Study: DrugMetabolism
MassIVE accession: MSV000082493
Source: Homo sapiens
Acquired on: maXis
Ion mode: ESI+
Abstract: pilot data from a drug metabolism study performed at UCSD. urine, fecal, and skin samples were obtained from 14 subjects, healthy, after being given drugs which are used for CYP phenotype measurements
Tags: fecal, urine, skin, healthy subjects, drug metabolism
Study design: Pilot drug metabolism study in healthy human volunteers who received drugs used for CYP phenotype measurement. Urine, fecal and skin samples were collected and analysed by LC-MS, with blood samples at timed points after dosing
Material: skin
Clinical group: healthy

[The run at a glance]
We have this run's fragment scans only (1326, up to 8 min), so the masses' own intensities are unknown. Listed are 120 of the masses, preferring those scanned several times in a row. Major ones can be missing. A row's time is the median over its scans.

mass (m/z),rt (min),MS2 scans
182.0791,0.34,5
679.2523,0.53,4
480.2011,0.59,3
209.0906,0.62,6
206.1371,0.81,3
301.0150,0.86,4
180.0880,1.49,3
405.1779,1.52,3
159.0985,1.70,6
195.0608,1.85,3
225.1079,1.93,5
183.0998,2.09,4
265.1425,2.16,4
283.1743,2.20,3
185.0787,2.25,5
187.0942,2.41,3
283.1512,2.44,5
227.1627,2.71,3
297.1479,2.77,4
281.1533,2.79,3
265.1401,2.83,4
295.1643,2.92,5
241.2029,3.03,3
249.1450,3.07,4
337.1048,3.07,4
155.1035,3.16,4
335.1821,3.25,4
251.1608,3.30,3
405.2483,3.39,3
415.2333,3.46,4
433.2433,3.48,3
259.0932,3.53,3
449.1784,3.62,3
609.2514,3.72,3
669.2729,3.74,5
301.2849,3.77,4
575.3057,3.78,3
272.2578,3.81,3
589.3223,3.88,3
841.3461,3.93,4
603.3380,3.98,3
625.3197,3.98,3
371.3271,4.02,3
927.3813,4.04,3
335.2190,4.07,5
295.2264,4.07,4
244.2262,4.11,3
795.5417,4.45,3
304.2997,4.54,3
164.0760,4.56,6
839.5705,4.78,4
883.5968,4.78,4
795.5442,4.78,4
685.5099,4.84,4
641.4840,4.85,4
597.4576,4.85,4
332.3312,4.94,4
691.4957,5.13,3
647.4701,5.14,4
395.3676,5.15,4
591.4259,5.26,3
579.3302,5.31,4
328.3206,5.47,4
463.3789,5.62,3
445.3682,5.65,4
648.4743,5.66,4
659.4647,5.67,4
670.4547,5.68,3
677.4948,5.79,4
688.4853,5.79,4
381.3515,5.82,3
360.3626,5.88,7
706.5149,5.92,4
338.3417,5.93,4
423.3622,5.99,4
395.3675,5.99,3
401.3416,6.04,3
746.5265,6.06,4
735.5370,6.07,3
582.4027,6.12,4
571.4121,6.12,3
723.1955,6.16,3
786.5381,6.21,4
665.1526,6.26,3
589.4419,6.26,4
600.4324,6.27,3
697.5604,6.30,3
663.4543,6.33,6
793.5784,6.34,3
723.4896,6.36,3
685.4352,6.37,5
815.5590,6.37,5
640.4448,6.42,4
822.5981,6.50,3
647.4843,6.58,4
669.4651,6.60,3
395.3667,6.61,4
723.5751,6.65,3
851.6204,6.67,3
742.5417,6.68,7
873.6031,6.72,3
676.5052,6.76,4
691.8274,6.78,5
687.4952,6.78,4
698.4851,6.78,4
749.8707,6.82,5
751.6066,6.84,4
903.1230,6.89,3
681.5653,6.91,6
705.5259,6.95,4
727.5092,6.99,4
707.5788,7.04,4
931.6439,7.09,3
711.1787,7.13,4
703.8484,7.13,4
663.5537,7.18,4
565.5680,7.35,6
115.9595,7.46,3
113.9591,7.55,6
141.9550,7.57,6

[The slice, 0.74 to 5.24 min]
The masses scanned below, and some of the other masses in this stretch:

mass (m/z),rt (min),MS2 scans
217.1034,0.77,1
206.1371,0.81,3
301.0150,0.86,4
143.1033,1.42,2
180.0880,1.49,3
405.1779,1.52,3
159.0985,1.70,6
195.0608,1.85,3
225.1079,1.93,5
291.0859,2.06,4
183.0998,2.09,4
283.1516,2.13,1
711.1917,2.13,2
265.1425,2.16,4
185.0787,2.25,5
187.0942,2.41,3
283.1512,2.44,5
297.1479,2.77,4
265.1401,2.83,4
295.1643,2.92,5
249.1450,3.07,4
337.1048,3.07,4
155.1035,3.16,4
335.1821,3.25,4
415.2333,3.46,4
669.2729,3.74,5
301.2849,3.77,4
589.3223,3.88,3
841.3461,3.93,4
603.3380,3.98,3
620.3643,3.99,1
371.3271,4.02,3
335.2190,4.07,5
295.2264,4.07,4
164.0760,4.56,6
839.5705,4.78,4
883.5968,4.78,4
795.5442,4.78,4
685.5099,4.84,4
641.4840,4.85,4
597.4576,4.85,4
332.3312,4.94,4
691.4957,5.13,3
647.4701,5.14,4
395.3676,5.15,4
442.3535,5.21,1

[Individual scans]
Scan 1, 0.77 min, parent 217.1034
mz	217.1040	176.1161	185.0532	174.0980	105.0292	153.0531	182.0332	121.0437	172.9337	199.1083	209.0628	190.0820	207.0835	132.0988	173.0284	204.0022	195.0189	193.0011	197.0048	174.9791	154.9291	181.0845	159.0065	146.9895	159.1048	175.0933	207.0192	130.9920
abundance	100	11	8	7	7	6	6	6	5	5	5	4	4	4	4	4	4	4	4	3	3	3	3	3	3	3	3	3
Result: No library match. No formula scored well. Precursor loses C2H2O to 175.0933, HNCO to 174.0980.

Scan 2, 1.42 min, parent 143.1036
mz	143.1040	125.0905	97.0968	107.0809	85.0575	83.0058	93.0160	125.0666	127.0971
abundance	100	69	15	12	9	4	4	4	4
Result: Best ion formula, uncertain: C6H16NaO2+. Another ion of the same compound would help confirm this.

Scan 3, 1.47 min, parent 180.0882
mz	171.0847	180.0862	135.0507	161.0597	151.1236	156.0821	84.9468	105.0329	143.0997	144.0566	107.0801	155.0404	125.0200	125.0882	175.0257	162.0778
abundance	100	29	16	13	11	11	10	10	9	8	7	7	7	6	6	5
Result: Best ion formula, uncertain: C6H14NO5+. May be an in-source fragment. Some main peaks are unassigned, so the spectrum may be mixed.

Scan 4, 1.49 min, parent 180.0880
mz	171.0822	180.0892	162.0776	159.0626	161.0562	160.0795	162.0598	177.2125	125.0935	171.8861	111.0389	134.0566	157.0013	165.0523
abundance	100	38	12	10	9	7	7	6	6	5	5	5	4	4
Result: Best ion formula, uncertain: C6H14NO5+. May be an in-source fragment. Some main peaks are unassigned, so the spectrum may be mixed.

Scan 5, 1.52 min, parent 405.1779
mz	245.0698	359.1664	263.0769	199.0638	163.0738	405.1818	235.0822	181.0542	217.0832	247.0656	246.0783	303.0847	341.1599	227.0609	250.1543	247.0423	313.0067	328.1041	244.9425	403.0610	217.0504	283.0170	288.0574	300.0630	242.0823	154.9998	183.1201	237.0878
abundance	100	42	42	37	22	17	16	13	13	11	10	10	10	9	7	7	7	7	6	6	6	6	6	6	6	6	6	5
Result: Best ion formula, uncertain: C24H25N2O4+. This scan alone may not settle the call. Estimated probability 0.63.
Assigned peaks: 163.0738 C10H11O2+; 217.0504 C12H9O4+ loss of C12H16N2; 217.0832 C13H13O3+ loss of C11H12N2O; 245.0698 C16H9N2O+ loss of C8H16O3; 405.1818 C24H25N2O4+ precursor

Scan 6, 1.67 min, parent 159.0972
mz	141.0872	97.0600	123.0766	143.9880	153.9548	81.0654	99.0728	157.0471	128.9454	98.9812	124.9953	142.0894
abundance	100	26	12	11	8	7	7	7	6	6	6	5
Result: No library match. No formula scored well. Precursor loses H2O to 141.0872, 2 H2O to 123.0766.

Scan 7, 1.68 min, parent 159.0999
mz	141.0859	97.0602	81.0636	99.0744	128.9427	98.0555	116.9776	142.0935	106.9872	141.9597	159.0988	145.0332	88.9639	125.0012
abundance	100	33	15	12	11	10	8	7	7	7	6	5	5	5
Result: The ion is C8H15O3+. This scan alone may not settle the call.

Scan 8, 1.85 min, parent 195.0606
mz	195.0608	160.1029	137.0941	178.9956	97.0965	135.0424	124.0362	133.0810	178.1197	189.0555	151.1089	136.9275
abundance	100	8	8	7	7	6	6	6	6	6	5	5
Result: Best ion formula, uncertain: C8H12NaO4+. This scan alone may not settle the call.

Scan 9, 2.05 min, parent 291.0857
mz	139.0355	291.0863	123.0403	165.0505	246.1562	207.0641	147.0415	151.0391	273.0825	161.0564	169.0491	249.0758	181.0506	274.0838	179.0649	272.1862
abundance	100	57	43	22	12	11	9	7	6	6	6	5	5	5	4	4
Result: The ion is C15H15O6+. This scan alone may not settle the call. Some main peaks are unassigned, so the spectrum may be mixed.

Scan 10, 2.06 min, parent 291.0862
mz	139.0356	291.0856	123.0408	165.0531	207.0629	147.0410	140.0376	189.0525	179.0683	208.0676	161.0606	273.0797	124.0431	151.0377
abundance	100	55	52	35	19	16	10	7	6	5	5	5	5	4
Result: The ion is C15H15O6+. This scan alone may not settle the call. Some main peaks are unassigned, so the spectrum may be mixed.

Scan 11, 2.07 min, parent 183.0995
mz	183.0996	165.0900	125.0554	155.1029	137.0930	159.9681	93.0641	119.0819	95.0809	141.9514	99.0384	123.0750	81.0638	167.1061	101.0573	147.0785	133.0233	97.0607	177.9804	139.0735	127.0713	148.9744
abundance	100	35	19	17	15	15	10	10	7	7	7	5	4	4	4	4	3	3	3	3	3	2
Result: Best ion formula, uncertain: C10H15O3+.

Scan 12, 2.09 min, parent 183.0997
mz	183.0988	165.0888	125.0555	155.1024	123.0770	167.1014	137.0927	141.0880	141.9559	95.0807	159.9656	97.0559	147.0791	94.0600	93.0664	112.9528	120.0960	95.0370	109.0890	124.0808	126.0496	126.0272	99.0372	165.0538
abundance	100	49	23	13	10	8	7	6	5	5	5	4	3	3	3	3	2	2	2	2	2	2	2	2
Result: Best ion formula, uncertain: C10H15O3+.

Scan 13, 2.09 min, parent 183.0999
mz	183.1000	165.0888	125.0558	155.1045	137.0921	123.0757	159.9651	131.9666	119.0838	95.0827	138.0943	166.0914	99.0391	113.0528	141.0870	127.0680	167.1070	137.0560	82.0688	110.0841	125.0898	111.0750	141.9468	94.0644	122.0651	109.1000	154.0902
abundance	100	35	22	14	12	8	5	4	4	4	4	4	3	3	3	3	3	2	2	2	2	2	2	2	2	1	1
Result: Best ion formula, uncertain: C10H15O3+.

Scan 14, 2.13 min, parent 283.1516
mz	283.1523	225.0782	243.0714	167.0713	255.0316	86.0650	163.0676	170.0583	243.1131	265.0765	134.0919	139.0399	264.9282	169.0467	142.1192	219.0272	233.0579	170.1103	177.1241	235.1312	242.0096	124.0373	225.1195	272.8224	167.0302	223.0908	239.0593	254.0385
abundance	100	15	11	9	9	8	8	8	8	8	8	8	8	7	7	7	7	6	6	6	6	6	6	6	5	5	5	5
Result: Best ion formula, uncertain: C15H23O5+. This scan alone may not settle the call.

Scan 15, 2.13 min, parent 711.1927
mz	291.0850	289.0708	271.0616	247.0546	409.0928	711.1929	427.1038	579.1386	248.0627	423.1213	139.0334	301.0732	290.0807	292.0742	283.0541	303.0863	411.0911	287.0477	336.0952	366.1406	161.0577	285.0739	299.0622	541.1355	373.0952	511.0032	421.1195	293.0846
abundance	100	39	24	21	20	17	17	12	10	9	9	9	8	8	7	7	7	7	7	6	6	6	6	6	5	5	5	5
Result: Likely formula C35H34O16 ([M+H]+, ion C35H35O16+). Estimated probability 0.92. Class: Flavonoids. This scan alone may not settle the call.
Assigned peaks: 161.0577 C10H9O2+; 271.0616 C15H11O5+; 285.0739 C16H13O5+; 289.0708 C15H13O6+; 291.0850 C15H15O6+; 293.0846 C11H17O9+; 299.0622 C9H15O11+; 301.0732 C9H17O11+; 303.0863 C16H15O6+; 373.0952 C12H21O13+; 411.0911 C18H19O11+; 423.1213 C27H19O5+; 541.1355 C27H25O12+ loss of C8H10O4; 711.1929 C35H35O16+ precursor
Chance of each structure for C35H34O16 [M+H]+: 8% Oc1cc(O)c2c(c1)OC(c1ccc(O)c(O)c1)C(OC1OCC(O)C(O)C1O)C2c1c(O)cc(O)c2c1OC(c1ccc(O)c(O)c1)C(O)C2 (in silico); 7% Oc1cc(O)c2c(c1)OC(c1ccc(O)c(O)c1)C(O)C2c1c(OC2OCC(O)C(O)C2O)cc(O)c2c1OC(c1ccc(O)c(O)c1)C(O)C2; 85% none of these

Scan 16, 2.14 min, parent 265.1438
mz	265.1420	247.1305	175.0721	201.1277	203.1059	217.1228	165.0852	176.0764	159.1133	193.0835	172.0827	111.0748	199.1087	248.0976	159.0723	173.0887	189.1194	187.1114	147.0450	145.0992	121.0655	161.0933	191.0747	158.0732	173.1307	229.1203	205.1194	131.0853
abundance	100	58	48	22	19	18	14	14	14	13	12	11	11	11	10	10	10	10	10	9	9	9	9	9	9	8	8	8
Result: The ion is C15H21O4+.

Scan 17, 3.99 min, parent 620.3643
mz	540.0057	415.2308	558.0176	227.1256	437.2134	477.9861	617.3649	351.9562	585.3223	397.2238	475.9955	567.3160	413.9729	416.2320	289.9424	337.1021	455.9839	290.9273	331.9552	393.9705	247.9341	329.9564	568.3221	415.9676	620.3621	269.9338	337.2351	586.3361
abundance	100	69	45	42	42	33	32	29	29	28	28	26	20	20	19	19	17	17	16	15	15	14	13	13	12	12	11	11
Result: Best ion formula, uncertain: C30H54NO12+. Some main peaks are unassigned, so the spectrum may be mixed.

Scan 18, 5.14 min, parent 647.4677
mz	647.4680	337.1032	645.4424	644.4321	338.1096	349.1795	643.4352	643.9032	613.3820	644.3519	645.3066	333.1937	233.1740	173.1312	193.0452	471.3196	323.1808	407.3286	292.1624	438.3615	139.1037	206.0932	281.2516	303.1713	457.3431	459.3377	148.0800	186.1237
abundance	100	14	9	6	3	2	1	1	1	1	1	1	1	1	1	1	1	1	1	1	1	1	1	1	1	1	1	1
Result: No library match. Candidate ion formulas, none certain: C35H68O8P+, score 0.10.

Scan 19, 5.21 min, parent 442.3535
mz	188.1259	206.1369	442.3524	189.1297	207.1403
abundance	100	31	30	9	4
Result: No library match. Candidate ion formulas, none certain: C25H48NO5+, score 0.46.

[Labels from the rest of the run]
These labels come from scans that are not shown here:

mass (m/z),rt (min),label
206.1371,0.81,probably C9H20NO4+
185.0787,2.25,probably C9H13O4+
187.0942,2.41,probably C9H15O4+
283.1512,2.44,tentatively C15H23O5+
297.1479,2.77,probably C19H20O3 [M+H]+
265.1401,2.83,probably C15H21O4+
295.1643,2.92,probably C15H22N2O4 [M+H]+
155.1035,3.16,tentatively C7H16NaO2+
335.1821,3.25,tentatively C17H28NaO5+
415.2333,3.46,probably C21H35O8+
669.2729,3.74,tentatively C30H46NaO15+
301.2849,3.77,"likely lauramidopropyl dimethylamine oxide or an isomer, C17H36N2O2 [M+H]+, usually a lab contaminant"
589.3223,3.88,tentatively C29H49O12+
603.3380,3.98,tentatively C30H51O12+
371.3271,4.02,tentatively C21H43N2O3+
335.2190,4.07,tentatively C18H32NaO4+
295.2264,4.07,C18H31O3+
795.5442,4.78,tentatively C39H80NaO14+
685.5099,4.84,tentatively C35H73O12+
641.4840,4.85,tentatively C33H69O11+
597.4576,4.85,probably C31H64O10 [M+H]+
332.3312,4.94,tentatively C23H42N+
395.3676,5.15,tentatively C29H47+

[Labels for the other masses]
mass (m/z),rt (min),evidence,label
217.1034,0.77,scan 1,not assigned
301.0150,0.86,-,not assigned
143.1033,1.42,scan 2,tentatively C6H16NaO2+
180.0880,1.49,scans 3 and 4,tentatively C6H14NO5+ (the spectrum may be mixed)
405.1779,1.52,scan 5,tentatively C24H25N2O4+
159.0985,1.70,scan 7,probably C8H15O3+
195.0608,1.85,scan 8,tentatively C8H12NaO4+
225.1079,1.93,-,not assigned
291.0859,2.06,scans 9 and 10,probably C15H15O6+ (the spectrum may be mixed)
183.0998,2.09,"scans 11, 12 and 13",tentatively C10H15O3+
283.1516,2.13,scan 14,tentatively C15H23O5+
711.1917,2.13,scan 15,probably C35H34O16 [M+H]+
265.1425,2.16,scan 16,probably C15H21O4+
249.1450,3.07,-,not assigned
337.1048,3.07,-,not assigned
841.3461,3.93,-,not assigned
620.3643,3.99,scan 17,tentatively C30H54NO12+ (the spectrum may be mixed)
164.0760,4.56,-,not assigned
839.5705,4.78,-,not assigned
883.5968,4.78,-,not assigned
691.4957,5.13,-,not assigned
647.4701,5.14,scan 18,not assigned
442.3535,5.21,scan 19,not assigned